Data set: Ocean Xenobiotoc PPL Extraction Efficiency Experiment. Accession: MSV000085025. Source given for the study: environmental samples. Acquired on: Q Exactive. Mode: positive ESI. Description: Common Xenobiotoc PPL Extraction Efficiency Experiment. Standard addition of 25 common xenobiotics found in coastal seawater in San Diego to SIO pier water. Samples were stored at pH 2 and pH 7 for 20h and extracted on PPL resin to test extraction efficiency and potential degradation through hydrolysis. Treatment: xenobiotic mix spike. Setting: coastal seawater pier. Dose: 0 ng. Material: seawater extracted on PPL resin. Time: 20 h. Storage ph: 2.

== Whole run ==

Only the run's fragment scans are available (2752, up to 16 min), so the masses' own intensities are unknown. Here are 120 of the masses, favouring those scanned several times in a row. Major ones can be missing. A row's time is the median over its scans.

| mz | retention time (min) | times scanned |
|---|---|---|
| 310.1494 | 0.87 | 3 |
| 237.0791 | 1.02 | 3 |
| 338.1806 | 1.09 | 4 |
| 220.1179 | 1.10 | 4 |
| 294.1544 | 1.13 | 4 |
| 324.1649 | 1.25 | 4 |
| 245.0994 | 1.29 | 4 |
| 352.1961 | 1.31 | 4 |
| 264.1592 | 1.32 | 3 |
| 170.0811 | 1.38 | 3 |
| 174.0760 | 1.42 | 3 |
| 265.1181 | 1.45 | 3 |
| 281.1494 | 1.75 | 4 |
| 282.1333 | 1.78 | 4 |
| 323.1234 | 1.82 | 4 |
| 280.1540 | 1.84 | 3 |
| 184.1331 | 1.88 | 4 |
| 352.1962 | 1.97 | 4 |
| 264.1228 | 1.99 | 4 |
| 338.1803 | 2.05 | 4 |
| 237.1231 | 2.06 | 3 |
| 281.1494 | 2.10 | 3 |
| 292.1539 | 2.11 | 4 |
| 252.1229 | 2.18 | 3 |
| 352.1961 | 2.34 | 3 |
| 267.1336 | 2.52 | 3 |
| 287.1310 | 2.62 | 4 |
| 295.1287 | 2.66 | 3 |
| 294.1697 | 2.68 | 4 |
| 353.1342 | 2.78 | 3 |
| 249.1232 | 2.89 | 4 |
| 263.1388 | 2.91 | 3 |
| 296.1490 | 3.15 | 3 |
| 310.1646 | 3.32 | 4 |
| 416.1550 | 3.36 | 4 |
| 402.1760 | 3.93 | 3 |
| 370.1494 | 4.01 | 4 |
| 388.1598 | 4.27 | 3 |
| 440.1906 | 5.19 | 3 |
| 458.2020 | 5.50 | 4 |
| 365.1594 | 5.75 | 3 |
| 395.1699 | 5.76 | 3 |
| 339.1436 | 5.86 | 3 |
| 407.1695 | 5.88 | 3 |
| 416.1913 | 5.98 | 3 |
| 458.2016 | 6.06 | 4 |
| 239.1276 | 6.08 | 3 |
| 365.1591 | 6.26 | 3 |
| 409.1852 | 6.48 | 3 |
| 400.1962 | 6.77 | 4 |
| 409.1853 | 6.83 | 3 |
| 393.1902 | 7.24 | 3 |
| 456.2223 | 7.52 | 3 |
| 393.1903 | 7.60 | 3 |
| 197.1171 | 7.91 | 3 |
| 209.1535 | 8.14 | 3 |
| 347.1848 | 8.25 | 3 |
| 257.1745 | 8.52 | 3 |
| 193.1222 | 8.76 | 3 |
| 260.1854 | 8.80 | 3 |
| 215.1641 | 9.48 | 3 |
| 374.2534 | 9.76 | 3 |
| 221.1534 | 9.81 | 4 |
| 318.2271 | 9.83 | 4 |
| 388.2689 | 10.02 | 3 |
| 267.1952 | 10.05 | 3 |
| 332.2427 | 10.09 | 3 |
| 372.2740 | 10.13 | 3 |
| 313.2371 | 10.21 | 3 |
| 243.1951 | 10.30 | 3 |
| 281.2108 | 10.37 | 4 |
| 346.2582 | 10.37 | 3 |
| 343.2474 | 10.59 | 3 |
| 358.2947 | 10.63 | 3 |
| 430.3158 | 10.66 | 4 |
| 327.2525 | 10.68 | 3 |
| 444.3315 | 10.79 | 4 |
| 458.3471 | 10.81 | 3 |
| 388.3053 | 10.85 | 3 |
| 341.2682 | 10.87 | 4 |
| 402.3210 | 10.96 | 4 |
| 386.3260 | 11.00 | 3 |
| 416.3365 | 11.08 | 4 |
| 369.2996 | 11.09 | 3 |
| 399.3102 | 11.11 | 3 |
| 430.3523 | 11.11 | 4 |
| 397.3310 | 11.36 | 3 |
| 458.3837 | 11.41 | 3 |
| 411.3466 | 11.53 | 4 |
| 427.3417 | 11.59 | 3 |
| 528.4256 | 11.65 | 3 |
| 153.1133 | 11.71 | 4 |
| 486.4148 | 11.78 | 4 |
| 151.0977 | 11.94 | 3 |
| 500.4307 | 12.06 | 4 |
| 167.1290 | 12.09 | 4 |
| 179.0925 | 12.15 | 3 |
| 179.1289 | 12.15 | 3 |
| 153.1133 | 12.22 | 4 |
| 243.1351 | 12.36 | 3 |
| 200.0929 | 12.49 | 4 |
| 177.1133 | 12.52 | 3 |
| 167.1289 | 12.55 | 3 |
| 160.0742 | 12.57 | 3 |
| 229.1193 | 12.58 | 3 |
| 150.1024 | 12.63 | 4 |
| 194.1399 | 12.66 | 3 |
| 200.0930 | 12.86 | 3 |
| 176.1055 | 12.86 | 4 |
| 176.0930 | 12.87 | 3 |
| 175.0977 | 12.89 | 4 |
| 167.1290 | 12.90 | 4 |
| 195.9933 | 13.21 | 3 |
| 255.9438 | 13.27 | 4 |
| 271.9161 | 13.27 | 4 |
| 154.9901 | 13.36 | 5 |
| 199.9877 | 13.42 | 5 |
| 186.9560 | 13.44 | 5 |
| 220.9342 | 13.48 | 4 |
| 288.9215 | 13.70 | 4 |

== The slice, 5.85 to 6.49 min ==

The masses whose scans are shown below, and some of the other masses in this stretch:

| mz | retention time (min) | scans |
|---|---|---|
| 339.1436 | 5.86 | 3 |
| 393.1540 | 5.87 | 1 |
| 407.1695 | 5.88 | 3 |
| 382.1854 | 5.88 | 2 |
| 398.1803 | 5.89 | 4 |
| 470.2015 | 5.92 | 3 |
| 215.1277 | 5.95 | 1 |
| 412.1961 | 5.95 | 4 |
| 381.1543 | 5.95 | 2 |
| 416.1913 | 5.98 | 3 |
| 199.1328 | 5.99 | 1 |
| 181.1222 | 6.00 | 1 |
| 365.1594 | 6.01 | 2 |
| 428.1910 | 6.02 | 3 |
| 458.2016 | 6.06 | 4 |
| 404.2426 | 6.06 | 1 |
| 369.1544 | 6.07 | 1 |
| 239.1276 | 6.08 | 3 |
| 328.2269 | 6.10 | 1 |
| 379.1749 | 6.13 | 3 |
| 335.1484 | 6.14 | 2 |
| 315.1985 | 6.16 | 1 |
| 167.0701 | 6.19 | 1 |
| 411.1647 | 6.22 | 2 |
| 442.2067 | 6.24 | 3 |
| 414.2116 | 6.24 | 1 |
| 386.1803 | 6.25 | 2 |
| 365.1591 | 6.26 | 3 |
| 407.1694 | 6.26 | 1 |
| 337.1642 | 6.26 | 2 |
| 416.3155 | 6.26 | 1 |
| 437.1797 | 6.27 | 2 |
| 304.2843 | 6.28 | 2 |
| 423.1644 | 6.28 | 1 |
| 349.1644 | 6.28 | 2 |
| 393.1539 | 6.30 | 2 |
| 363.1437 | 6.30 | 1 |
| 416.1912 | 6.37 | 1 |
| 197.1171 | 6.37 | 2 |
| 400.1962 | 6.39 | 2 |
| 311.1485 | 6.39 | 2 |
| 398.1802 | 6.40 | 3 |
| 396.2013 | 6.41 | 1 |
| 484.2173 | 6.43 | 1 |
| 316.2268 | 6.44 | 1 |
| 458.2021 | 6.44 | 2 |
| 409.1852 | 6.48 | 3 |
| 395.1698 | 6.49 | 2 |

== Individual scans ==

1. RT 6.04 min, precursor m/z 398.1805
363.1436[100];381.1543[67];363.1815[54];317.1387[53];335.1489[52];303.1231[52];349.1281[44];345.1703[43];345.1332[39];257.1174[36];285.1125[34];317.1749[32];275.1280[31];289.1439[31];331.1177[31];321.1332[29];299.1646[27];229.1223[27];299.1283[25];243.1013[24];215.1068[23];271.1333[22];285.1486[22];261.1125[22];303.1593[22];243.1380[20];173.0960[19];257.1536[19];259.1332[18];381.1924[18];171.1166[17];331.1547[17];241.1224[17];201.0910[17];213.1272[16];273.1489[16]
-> Likely formula C19H24O8 ([M+NH4]+, ion C19H28NO8+). Confidence 0.99.
Peak assignments:
- 335.1489 C18H23O6+ (CH5NO2 lost)
- 331.1177 C18H19O6+
- 321.1332 C17H21O6+ (C2H7NO2 lost)
- 317.1387 C18H21O5+
- 303.1593 C18H23O4+ (CH5NO4 lost)
- 303.1231 C17H19O5+
- 299.1283 C18H19O4+
- 289.1439 C17H21O4+ (C2H7NO4 lost)
- 285.1486 C18H21O3+
- 285.1125 C17H17O4+
- 275.1280 C16H19O4+ (C3H9NO4 lost)
- 273.1489 C17H21O3+ (C2H7NO5 lost)
- 271.1333 C17H19O3+
- 261.1125 C15H17O4+ (C4H11NO4 lost)
- 259.1332 C16H19O3+ (C3H9NO5 lost)
- 257.1536 C17H21O2+ (C2H7NO6 lost)
- 257.1174 C16H17O3+
- 243.1380 C16H19O2+ (C3H9NO6 lost)
- 241.1224 C16H17O2+
- 229.1223 C15H17O2+ (C4H11NO6 lost)
- 215.1068 C14H15O2+ (C5H13NO6 lost)
- 213.1272 C15H17O+ (C4H11NO7 lost)
- 201.0910 C13H13O2+ (C6H15NO6 lost)
- 173.0960 C12H13O+
- 171.1166 C13H15+

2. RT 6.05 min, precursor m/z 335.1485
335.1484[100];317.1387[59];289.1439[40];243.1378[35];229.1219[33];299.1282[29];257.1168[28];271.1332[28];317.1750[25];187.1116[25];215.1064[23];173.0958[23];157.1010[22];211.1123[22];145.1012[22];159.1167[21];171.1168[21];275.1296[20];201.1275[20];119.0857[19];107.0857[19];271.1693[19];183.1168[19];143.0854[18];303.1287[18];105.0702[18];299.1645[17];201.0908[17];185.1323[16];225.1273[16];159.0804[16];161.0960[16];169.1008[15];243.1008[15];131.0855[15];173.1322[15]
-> Likely formula C18H22O6 ([M+H]+, ion C18H23O6+). Confidence 0.75.
Peak assignments:
- 335.1484 C18H23O6+ (precursor)
- 317.1387 C18H21O5+ (H2O lost)
- 299.1282 C18H19O4+ (2 H2O lost)
- 289.1439 C17H21O4+ (CH2O2 lost)
- 271.1332 C17H19O3+ (CH2O2 + H2O lost)
- 243.1378 C16H19O2+ (C2H4O4 lost)
- 225.1273 C16H17O+ (C2H6O5 lost)
- 215.1064 C14H15O2+ (C4H8O4 lost)
- 211.1123 C15H15O+ (C3H8O5 lost)
- 201.1275 C14H17O+ (C4H6O5 lost)
- 201.0908 C13H13O2+ (C5H10O4 lost)
- 187.1116 C13H15O+ (C5H8O5 lost)
- 185.1323 C14H17+ (C4H6O6 lost)
- 183.1168 C14H15+ (C4H8O6 lost)
- 173.1322 C13H17+ (C5H6O6 lost)
- 173.0958 C12H13O+ (C6H10O5 lost)
- 171.1168 C13H15+ (C5H8O6 lost)
- 169.1008 C13H13+ (C5H10O6 lost)
- 161.0960 C11H13O+ (C7H10O5 lost)
- 159.1167 C12H15+ (C6H8O6 lost)
- 159.0804 C11H11O+ (C7H12O5 lost)
- 157.1010 C12H13+ (C6H10O6 lost)
- 145.1012 C11H13+ (C7H10O6 lost)
- 143.0854 C11H11+ (C7H12O6 lost)
- 131.0855 C10H11+
- 119.0857 C9H11+
- 107.0857 C8H11+
- 105.0702 C8H9+

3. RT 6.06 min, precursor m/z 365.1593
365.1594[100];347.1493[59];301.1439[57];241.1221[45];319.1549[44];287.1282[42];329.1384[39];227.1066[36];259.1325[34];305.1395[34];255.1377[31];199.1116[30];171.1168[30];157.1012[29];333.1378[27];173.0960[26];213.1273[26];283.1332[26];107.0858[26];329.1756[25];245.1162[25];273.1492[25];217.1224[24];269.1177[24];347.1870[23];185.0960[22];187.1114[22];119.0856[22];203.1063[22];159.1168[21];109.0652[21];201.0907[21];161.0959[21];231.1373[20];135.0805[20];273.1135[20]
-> Likely formula C19H24O7 ([M+H]+, ion C19H25O7+). Confidence 0.88.
Peak assignments:
- 365.1594 C19H25O7+ (precursor)
- 347.1493 C19H23O6+ (H2O lost)
- 329.1384 C19H21O5+ (2 H2O lost)
- 319.1549 C18H23O5+ (CH2O2 lost)
- 305.1395 C17H21O5+ (C2H4O2 lost)
- 301.1439 C18H21O4+ (CH2O2 + H2O lost)
- 287.1282 C17H19O4+ (C2H6O3 lost)
- 283.1332 C18H19O3+
- 273.1492 C17H21O3+ (C2H4O4 lost)
- 273.1135 C16H17O4+ (C3H8O3 lost)
- 269.1177 C17H17O3+
- 255.1377 C17H19O2+ (C2H6O5 lost)
- 241.1221 C16H17O2+ (C3H8O5 lost)
- 227.1066 C15H15O2+ (C4H10O5 lost)
- 217.1224 C14H17O2+ (C5H8O5 lost)
- 213.1273 C15H17O+ (C4H8O6 lost)
- 203.1063 C13H15O2+ (C6H10O5 lost)
- 201.0907 C13H13O2+ (C6H12O5 lost)
- 199.1116 C14H15O+ (C5H10O6 lost)
- 187.1114 C13H15O+ (C6H10O6 lost)
- 185.0960 C13H13O+ (C6H12O6 lost)
- 173.0960 C12H13O+ (C7H12O6 lost)
- 171.1168 C13H15+ (C6H10O7 lost)
- 161.0959 C11H13O+
- 159.1168 C12H15+
- 157.1012 C12H13+
- 135.0805 C9H11O+
- 119.0856 C9H11+
- 109.0652 C7H9O+
- 107.0858 C8H11+

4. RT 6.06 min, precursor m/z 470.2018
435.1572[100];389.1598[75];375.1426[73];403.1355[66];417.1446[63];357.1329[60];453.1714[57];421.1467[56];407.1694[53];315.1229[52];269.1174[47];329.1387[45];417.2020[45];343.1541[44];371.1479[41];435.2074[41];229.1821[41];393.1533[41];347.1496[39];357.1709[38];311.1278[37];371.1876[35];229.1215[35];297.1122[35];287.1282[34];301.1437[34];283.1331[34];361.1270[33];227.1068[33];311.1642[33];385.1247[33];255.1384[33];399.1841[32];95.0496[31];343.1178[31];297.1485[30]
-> Likely formula C22H28O10 ([M+NH4]+, ion C22H32NO10+).

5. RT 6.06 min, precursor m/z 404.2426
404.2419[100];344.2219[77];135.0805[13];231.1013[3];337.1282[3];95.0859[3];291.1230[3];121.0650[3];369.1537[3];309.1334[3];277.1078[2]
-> The ion is C23H34NO5+.

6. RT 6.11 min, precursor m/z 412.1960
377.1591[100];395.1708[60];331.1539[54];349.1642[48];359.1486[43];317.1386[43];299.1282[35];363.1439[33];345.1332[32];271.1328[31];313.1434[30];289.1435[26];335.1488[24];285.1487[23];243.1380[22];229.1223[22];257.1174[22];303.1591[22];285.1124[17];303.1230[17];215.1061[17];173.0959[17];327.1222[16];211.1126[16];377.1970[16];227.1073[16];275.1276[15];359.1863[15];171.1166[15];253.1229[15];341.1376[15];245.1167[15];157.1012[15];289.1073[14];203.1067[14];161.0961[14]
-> Likely formula C20H26O8 ([M+NH4]+, ion C20H30NO8+). Confidence 0.95.
Peak assignments:
- 395.1708 C20H27O8+ (NH3 lost)
- 363.1439 C19H23O7+
- 345.1332 C19H21O6+
- 317.1386 C18H21O5+
- 313.1434 C19H21O4+
- 303.1591 C18H23O4+ (C2H7NO4 lost)
- 303.1230 C17H19O5+
- 299.1282 C18H19O4+
- 289.1435 C17H21O4+ (C3H9NO4 lost)
- 285.1487 C18H21O3+
- 285.1124 C17H17O4+
- 275.1276 C16H19O4+ (C4H11NO4 lost)
- 271.1328 C17H19O3+
- 253.1229 C17H17O2+
- 243.1380 C16H19O2+ (C4H11NO6 lost)
- 229.1223 C15H17O2+ (C5H13NO6 lost)
- 211.1126 C15H15O+
- 203.1067 C13H15O2+
- 173.0959 C12H13O+
- 171.1166 C13H15+
- 161.0961 C11H13O+
- 157.1012 C12H13+

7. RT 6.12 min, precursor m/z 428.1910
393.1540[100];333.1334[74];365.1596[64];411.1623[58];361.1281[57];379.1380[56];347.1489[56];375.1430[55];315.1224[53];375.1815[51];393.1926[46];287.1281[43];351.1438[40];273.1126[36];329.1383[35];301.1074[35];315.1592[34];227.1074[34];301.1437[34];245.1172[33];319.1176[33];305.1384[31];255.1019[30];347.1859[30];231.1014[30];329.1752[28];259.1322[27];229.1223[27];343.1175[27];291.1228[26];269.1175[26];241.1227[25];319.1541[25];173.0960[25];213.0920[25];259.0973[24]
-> Likely formula C20H26O9 ([M+NH4]+, ion C20H30NO9+). Confidence 0.96.
Peak assignments:
- 365.1596 C19H25O7+ (CH5NO2 lost)
- 351.1438 C18H23O7+ (C2H7NO2 lost)
- 347.1489 C19H23O6+
- 333.1334 C18H21O6+
- 329.1383 C19H21O5+
- 319.1541 C18H23O5+ (C2H7NO4 lost)
- 319.1176 C17H19O6+
- 315.1592 C19H23O4+
- 305.1384 C17H21O5+ (C3H9NO4 lost)
- 301.1437 C18H21O4+
- 301.1074 C17H17O5+
- 291.1228 C16H19O5+ (C4H11NO4 lost)
- 287.1281 C17H19O4+
- 269.1175 C17H17O3+
- 245.1172 C15H17O3+ (C5H13NO6 lost)
- 231.1014 C14H15O3+ (C6H15NO6 lost)
- 229.1223 C15H17O2+ (C5H13NO7 lost)
- 227.1074 C15H15O2+
- 213.0920 C14H13O2+
- 173.0960 C12H13O+

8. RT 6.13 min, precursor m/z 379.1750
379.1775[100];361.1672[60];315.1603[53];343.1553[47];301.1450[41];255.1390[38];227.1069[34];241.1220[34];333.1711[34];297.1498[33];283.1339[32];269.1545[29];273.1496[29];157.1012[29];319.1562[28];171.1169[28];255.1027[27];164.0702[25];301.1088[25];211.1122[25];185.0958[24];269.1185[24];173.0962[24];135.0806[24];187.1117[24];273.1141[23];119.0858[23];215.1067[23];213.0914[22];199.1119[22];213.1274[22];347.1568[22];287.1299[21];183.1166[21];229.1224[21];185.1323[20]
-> Likely formula C20H26O7 ([M+H]+, ion C20H27O7+). Confidence 0.91.
Peak assignments:
- 379.1775 C20H27O7+ (precursor)
- 343.1553 C20H23O5+ (2 H2O lost)
- 333.1711 C19H25O5+ (CH2O2 lost)
- 315.1603 C19H23O4+ (CH2O2 + H2O lost)
- 301.1450 C18H21O4+ (C2H6O3 lost)
- 301.1088 C17H17O5+
- 297.1498 C19H21O3+
- 283.1339 C18H19O3+
- 273.1496 C17H21O3+ (C3H6O4 lost)
- 269.1545 C18H21O2+ (C2H6O5 lost)
- 269.1185 C17H17O3+
- 255.1390 C17H19O2+ (C3H8O5 lost)
- 241.1220 C16H17O2+ (C4H10O5 lost)
- 229.1224 C15H17O2+ (C5H10O5 lost)
- 227.1069 C15H15O2+ (C5H12O5 lost)
- 215.1067 C14H15O2+ (C6H12O5 lost)
- 213.1274 C15H17O+ (C5H10O6 lost)
- 213.0914 C14H13O2+ (C6H14O5 lost)
- 211.1122 C15H15O+ (C5H12O6 lost)
- 199.1119 C14H15O+ (C6H12O6 lost)
- 187.1117 C13H15O+ (C7H12O6 lost)
- 185.1323 C14H17+ (C6H10O7 lost)
- 185.0958 C13H13O+ (C7H14O6 lost)
- 183.1166 C14H15+ (C6H12O7 lost)
- 173.0962 C12H13O+
- 171.1169 C13H15+
- 157.1012 C12H13+
- 135.0806 C9H11O+
- 119.0858 C9H11+

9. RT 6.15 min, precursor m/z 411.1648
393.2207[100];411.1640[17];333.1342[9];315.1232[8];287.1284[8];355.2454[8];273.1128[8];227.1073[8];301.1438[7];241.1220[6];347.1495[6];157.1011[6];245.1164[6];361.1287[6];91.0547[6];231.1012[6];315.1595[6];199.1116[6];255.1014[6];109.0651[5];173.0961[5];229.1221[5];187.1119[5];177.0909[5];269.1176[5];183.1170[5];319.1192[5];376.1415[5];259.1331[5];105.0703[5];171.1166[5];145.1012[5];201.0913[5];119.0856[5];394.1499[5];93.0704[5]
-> Likely formula C20H26O9 ([M+H]+, ion C20H27O9+). Much of the strong signal is not assigned to this ion.

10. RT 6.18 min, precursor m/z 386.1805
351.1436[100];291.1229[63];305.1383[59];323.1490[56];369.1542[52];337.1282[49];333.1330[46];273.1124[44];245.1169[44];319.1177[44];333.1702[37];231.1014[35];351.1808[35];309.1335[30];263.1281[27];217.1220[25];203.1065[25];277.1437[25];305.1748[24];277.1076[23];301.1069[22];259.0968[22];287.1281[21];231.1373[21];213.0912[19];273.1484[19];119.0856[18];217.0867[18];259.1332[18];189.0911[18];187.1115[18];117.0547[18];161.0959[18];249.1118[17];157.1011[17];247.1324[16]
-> Likely formula C18H24O8 ([M+NH4]+, ion C18H28NO8+). Confidence 0.99.
Peak assignments:
- 337.1282 C17H21O7+
- 323.1490 C17H23O6+ (CH5NO2 lost)
- 319.1177 C17H19O6+
- 309.1335 C16H21O6+ (C2H7NO2 lost)
- 305.1383 C17H21O5+
- 301.1069 C17H17O5+
- 291.1229 C16H19O5+
- 287.1281 C17H19O4+
- 277.1437 C16H21O4+ (C2H7NO4 lost)
- 277.1076 C15H17O5+
- 273.1484 C17H21O3+
- 273.1124 C16H17O4+
- 263.1281 C15H19O4+ (C3H9NO4 lost)
- 259.1332 C16H19O3+
- 259.0968 C15H15O4+
- 249.1118 C14H17O4+ (C4H11NO4 lost)
- 217.1220 C14H17O2+ (C4H11NO6 lost)
- 203.1065 C13H15O2+ (C5H13NO6 lost)
- 189.0911 C12H13O2+ (C6H15NO6 lost)
- 187.1115 C13H15O+ (C5H13NO7 lost)
- 161.0959 C11H13O+
- 157.1011 C12H13+
- 119.0856 C9H11+
- 117.0547 C5H9O3+

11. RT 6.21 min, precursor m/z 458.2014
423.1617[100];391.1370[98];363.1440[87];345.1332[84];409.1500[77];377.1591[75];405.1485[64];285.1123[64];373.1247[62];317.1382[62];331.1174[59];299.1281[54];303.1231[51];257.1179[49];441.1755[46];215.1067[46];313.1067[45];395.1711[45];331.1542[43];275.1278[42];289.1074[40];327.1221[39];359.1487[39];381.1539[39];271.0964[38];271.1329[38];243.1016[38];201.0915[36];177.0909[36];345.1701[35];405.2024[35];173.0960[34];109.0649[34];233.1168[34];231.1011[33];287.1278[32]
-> Likely formula C21H28O10 ([M+NH4]+, ion C21H32NO10+).

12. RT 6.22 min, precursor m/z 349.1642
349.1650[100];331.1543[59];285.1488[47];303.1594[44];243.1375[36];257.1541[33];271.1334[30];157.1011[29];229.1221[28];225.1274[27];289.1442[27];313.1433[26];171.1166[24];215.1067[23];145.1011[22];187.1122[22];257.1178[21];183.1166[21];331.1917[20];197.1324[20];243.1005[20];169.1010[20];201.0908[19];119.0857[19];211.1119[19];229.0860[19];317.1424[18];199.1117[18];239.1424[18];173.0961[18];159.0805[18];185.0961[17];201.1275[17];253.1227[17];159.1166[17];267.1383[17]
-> Likely formula C19H24O6 ([M+H]+, ion C19H25O6+). Confidence 0.89.
Peak assignments:
- 349.1650 C19H25O6+ (precursor)
- 331.1543 C19H23O5+ (H2O lost)
- 303.1594 C18H23O4+ (CH2O2 lost)
- 289.1442 C17H21O4+ (C2H4O2 lost)
- 285.1488 C18H21O3+ (CH2O2 + H2O lost)
- 271.1334 C17H19O3+ (C2H6O3 lost)
- 267.1383 C18H19O2+
- 257.1541 C17H21O2+ (C2H4O4 lost)
- 257.1178 C16H17O3+ (C3H8O3 lost)
- 253.1227 C17H17O2+
- 229.1221 C15H17O2+ (C4H8O4 lost)
- 229.0860 C14H13O3+ (C5H12O3 lost)
- 225.1274 C16H17O+ (C3H8O5 lost)
- 215.1067 C14H15O2+ (C5H10O4 lost)
- 211.1119 C15H15O+ (C4H10O5 lost)
- 201.1275 C14H17O+ (C5H8O5 lost)
- 201.0908 C13H13O2+ (C6H12O4 lost)
- 199.1117 C14H15O+ (C5H10O5 lost)
- 197.1324 C15H17+ (C4H8O6 lost)
- 187.1122 C13H15O+ (C6H10O5 lost)
- 185.0961 C13H13O+ (C6H12O5 lost)
- 183.1166 C14H15+ (C5H10O6 lost)
- 173.0961 C12H13O+ (C7H12O5 lost)
- 171.1166 C13H15+ (C6H10O6 lost)
- 169.1010 C13H13+ (C6H12O6 lost)
- 159.1166 C12H15+ (C7H10O6 lost)
- 159.0805 C11H11O+ (C8H14O5 lost)
- 157.1011 C12H13+ (C7H12O6 lost)
- 145.1011 C11H13+
- 119.0857 C9H11+

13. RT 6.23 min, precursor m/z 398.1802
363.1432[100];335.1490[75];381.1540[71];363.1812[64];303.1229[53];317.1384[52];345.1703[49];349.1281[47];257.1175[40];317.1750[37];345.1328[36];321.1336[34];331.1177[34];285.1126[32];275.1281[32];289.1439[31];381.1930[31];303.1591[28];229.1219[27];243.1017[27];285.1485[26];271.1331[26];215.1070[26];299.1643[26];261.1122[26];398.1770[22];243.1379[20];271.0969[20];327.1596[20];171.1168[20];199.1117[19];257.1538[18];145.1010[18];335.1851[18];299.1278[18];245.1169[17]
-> Likely formula C19H24O8 ([M+NH4]+, ion C19H28NO8+). Confidence 0.97.
Peak assignments:
- 349.1281 C18H21O7+
- 335.1490 C18H23O6+ (CH5NO2 lost)
- 331.1177 C18H19O6+
- 321.1336 C17H21O6+ (C2H7NO2 lost)
- 317.1384 C18H21O5+
- 303.1591 C18H23O4+ (CH5NO4 lost)
- 303.1229 C17H19O5+
- 299.1278 C18H19O4+
- 289.1439 C17H21O4+ (C2H7NO4 lost)
- 285.1485 C18H21O3+
- 285.1126 C17H17O4+
- 275.1281 C16H19O4+ (C3H9NO4 lost)
- 271.1331 C17H19O3+
- 271.0969 C16H15O4+
- 261.1122 C15H17O4+ (C4H11NO4 lost)
- 257.1538 C17H21O2+ (C2H7NO6 lost)
- 257.1175 C16H17O3+
- 245.1169 C15H17O3+ (C4H11NO5 lost)
- 243.1379 C16H19O2+ (C3H9NO6 lost)
- 215.1070 C14H15O2+ (C5H13NO6 lost)
- 199.1117 C14H15O+ (C5H13NO7 lost)
- 171.1168 C13H15+
- 145.1010 C11H13+

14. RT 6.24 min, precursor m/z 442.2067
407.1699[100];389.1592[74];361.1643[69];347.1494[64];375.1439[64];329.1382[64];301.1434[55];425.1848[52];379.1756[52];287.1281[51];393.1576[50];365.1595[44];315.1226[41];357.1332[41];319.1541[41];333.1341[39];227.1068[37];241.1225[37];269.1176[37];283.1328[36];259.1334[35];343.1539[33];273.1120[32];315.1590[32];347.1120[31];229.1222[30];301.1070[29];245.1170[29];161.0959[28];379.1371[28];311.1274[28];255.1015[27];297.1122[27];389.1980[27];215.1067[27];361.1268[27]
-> Likely formula C21H28O9 ([M+NH4]+, ion C21H32NO9+).

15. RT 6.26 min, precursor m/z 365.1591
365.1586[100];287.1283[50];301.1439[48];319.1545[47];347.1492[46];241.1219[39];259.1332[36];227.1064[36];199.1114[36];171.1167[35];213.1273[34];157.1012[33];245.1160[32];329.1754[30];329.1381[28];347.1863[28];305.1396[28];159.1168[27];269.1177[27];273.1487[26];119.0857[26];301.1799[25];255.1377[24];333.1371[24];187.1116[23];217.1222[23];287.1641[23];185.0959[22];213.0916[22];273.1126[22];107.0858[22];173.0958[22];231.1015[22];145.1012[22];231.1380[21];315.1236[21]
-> Likely formula C19H24O7 ([M+H]+, ion C19H25O7+). Confidence 0.87.
Peak assignments:
- 365.1586 C19H25O7+ (precursor)
- 347.1492 C19H23O6+ (H2O lost)
- 319.1545 C18H23O5+ (CH2O2 lost)
- 315.1236 C18H19O5+
- 305.1396 C17H21O5+ (C2H4O2 lost)
- 301.1439 C18H21O4+ (CH2O2 + H2O lost)
- 287.1641 C18H23O3+ (CH2O4 lost)
- 287.1283 C17H19O4+ (C2H6O3 lost)
- 273.1487 C17H21O3+ (C2H4O4 lost)
- 273.1126 C16H17O4+ (C3H8O3 lost)
- 269.1177 C17H17O3+
- 259.1332 C16H19O3+ (C3H6O4 lost)
- 255.1377 C17H19O2+ (C2H6O5 lost)
- 231.1380 C15H19O2+ (C4H6O5 lost)
- 231.1015 C14H15O3+ (C5H10O4 lost)
- 227.1064 C15H15O2+ (C4H10O5 lost)
- 217.1222 C14H17O2+ (C5H8O5 lost)
- 213.1273 C15H17O+ (C4H8O6 lost)
- 213.0916 C14H13O2+ (C5H12O5 lost)
- 199.1114 C14H15O+ (C5H10O6 lost)
- 187.1116 C13H15O+ (C6H10O6 lost)
- 185.0959 C13H13O+ (C6H12O6 lost)
- 173.0958 C12H13O+ (C7H12O6 lost)
- 171.1167 C13H15+ (C6H10O7 lost)
- 159.1168 C12H15+
- 157.1012 C12H13+
- 145.1012 C11H13+
- 119.0857 C9H11+
- 107.0858 C8H11+

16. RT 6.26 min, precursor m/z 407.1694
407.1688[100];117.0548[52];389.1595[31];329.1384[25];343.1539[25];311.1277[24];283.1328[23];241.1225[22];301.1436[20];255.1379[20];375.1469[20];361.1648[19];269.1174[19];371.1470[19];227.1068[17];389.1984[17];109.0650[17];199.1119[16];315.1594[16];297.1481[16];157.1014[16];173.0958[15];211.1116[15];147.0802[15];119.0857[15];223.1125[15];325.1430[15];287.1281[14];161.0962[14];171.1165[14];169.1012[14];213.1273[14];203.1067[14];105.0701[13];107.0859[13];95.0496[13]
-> Likely formula C21H26O8 ([M+H]+, ion C21H27O8+). Confidence 0.88.
Peak assignments:
- 407.1688 C21H27O8+ (precursor)
- 389.1595 C21H25O7+ (H2O lost)
- 361.1648 C20H25O6+ (CH2O2 lost)
- 329.1384 C19H21O5+ (C2H6O3 lost)
- 315.1594 C19H23O4+ (C2H4O4 lost)
- 311.1277 C19H19O4+
- 301.1436 C18H21O4+ (C3H6O4 lost)
- 287.1281 C17H19O4+ (C4H8O4 lost)
- 283.1328 C18H19O3+ (C3H8O5 lost)
- 269.1174 C17H17O3+ (C4H10O5 lost)
- 255.1379 C17H19O2+ (C4H8O6 lost)
- 241.1225 C16H17O2+ (C5H10O6 lost)
- 227.1068 C15H15O2+ (C6H12O6 lost)
- 223.1125 C16H15O+ (C5H12O7 lost)
- 213.1273 C15H17O+ (C6H10O7 lost)
- 211.1116 C15H15O+ (C6H12O7 lost)
- 203.1067 C13H15O2+
- 199.1119 C14H15O+
- 173.0958 C12H13O+
- 171.1165 C13H15+
- 169.1012 C13H13+
- 161.0962 C11H13O+
- 157.1014 C12H13+
- 147.0802 C10H11O+
- 119.0857 C9H11+
- 117.0548 C5H9O3+
- 109.0650 C7H9O+
- 107.0859 C8H11+
- 105.0701 C8H9+
- 95.0496 C6H7O+

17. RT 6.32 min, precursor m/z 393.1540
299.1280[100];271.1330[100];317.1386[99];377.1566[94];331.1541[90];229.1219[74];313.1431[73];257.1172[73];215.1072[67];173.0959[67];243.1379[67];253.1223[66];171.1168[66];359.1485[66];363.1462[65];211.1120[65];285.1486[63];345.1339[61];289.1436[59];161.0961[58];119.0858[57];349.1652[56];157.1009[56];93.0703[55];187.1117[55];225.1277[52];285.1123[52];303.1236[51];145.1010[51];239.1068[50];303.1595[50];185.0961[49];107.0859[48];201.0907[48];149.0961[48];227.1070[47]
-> Likely formula C20H24O8 ([M+H]+, ion C20H25O8+). Confidence 0.84.
Peak assignments:
- 349.1652 C19H25O6+ (CO2 lost)
- 345.1339 C19H21O6+ (CH4O2 lost)
- 331.1541 C19H23O5+ (CH2O3 lost)
- 317.1386 C18H21O5+ (C2H4O3 lost)
- 303.1595 C18H23O4+ (C2H2O4 lost)
- 303.1236 C17H19O5+ (C3H6O3 lost)
- 299.1280 C18H19O4+ (C2H6O4 lost)
- 289.1436 C17H21O4+ (C3H4O4 lost)
- 285.1486 C18H21O3+ (C2H4O5 lost)
- 285.1123 C17H17O4+ (C3H8O4 lost)
- 271.1330 C17H19O3+ (C3H6O5 lost)
- 257.1172 C16H17O3+ (C4H8O5 lost)
- 253.1223 C17H17O2+ (C3H8O6 lost)
- 243.1379 C16H19O2+ (C4H6O6 lost)
- 239.1068 C16H15O2+ (C4H10O6 lost)
- 227.1070 C15H15O2+ (C5H10O6 lost)
- 225.1277 C16H17O+ (C4H8O7 lost)
- 215.1072 C14H15O2+ (C6H10O6 lost)
- 211.1120 C15H15O+ (C5H10O7 lost)
- 201.0907 C13H13O2+ (C7H12O6 lost)
- 187.1117 C13H15O+
- 185.0961 C13H13O+
- 173.0959 C12H13O+
- 171.1168 C13H15+
- 161.0961 C11H13O+
- 157.1009 C12H13+
- 149.0961 C10H13O+
- 145.1010 C11H13+
- 119.0858 C9H11+
- 107.0859 C8H11+
- 93.0703 C7H9+

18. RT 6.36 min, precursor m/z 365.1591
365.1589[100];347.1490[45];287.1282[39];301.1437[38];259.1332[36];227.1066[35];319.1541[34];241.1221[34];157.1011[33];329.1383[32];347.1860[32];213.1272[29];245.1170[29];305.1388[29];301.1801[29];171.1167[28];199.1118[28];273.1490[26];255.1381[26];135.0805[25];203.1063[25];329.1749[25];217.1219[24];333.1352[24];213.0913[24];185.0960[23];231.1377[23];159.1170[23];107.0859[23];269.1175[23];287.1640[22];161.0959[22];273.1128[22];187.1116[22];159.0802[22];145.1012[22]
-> Likely formula C19H24O7 ([M+H]+, ion C19H25O7+). Confidence 0.89.
Peak assignments:
- 365.1589 C19H25O7+ (precursor)
- 347.1490 C19H23O6+ (H2O lost)
- 319.1541 C18H23O5+ (CH2O2 lost)
- 305.1388 C17H21O5+ (C2H4O2 lost)
- 301.1437 C18H21O4+ (CH2O2 + H2O lost)
- 287.1640 C18H23O3+ (CH2O4 lost)
- 287.1282 C17H19O4+ (C2H6O3 lost)
- 273.1490 C17H21O3+ (C2H4O4 lost)
- 273.1128 C16H17O4+ (C3H8O3 lost)
- 269.1175 C17H17O3+
- 259.1332 C16H19O3+ (C3H6O4 lost)
- 255.1381 C17H19O2+ (C2H6O5 lost)
- 245.1170 C15H17O3+ (C4H8O4 lost)
- 241.1221 C16H17O2+ (C3H8O5 lost)
- 231.1377 C15H19O2+ (C4H6O5 lost)
- 227.1066 C15H15O2+ (C4H10O5 lost)
- 213.1272 C15H17O+ (C4H8O6 lost)
- 213.0913 C14H13O2+ (C5H12O5 lost)
- 203.1063 C13H15O2+ (C6H10O5 lost)
- 199.1118 C14H15O+ (C5H10O6 lost)
- 187.1116 C13H15O+ (C6H10O6 lost)
- 185.0960 C13H13O+ (C6H12O6 lost)
- 171.1167 C13H15+ (C6H10O7 lost)
- 161.0959 C11H13O+
- 159.1170 C12H15+
- 159.0802 C11H11O+
- 157.1011 C12H13+
- 145.1012 C11H13+
- 135.0805 C9H11O+
- 107.0859 C8H11+

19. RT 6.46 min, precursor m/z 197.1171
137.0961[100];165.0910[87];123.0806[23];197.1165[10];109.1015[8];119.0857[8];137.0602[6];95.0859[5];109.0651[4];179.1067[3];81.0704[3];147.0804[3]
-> The ion is C11H17O3+. Confidence 1.00.
Peak assignments:
- 197.1165 C11H17O3+ (precursor)
- 165.0910 C10H13O2+ (CH4O lost)
- 137.0961 C9H13O+ (C2H4O2 lost)
- 137.0602 C8H9O2+ (C3H8O lost)
- 123.0806 C8H11O+ (C3H6O2 lost)
- 119.0857 C9H11+ (C2H6O3 lost)
- 109.1015 C8H13+ (C3H4O3 lost)
- 95.0859 C7H11+ (C4H6O3 lost)

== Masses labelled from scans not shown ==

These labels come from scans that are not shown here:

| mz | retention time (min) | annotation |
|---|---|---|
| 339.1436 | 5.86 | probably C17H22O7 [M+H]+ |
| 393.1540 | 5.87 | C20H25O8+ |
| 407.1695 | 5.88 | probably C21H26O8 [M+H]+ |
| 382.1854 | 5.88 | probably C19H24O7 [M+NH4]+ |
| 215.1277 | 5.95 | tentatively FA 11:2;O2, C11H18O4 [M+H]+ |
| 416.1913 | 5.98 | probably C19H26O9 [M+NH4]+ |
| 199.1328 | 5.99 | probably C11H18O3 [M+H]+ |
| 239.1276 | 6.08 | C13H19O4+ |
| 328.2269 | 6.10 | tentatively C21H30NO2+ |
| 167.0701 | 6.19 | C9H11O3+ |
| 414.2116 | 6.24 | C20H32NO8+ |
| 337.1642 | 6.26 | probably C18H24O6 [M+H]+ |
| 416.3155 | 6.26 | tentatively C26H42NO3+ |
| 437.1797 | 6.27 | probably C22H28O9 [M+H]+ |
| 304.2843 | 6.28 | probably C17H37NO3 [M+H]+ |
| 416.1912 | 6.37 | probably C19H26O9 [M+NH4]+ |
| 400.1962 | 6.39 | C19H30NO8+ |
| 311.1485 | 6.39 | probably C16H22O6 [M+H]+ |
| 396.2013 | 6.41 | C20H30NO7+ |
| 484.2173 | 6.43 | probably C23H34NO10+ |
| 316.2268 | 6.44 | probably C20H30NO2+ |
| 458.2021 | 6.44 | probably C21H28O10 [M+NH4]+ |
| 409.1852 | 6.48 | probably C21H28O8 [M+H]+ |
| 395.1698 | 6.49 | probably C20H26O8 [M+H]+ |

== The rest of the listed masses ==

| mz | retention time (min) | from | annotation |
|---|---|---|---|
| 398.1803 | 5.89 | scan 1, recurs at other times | probably C19H24O8 [M+NH4]+ (perhaps background, or a peak's tail) |
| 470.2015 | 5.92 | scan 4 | probably C22H28O10 [M+NH4]+ |
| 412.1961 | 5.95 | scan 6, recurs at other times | probably C20H26O8 [M+NH4]+ (perhaps background, or a peak's tail) |
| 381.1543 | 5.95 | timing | probably [M+H-H2O]+ of the molecule that gives 416.1913 (C19H26O9) |
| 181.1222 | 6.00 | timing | probably [M+H-H2O]+ of the molecule that gives 199.1328 (C11H18O3) |
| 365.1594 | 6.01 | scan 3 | probably C19H24O7 [M+H]+ |
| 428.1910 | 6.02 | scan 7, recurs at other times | probably C20H26O9 [M+NH4]+ (perhaps background, or a peak's tail) |
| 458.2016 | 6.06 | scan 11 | probably C21H28O10 [M+NH4]+ |
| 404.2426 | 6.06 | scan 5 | probably C23H34NO5+ |
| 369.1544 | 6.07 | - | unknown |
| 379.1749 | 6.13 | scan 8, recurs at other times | probably C20H26O7 [M+H]+ (perhaps background, or a peak's tail) |
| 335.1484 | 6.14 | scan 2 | probably C18H22O6 [M+H]+ |
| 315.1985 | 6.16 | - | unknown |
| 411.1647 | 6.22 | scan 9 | probably C20H26O9 [M+H]+ (the spectrum may be mixed) |
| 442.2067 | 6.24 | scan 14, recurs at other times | probably C21H28O9 [M+NH4]+ (perhaps background, or a peak's tail) |
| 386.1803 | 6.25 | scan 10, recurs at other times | probably C18H24O8 [M+NH4]+ (perhaps background, or a peak's tail) |
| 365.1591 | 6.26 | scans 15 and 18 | probably C19H24O7 [M+H]+ |
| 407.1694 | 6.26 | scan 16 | probably C21H26O8 [M+H]+ |
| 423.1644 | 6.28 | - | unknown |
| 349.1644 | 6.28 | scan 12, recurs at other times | probably C19H24O6 [M+H]+ (perhaps background, or a peak's tail) |
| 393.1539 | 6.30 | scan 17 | probably C20H24O8 [M+H]+ |
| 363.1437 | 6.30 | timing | probably [M+H-2H2O]+ of the molecule that gives 416.1912 (C19H26O9) |
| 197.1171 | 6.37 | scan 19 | C11H17O3+ |
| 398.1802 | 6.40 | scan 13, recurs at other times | probably C19H24O8 [M+NH4]+ (perhaps background, or a peak's tail) |

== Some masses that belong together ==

- At 5.98 min, 2 masses probably come from one molecule, C19H26O9: 416.1913 [M+NH4]+ and 381.1543 [M+H-H2O]+.
- At 5.99 min, 2 masses probably come from one molecule, C11H18O3: 199.1328 [M+H]+ and 181.1222 [M+H-H2O]+.
- At 6.37 min, 2 masses probably come from one molecule, C19H26O9: 416.1912 [M+NH4]+ and 363.1437 [M+H-2H2O]+.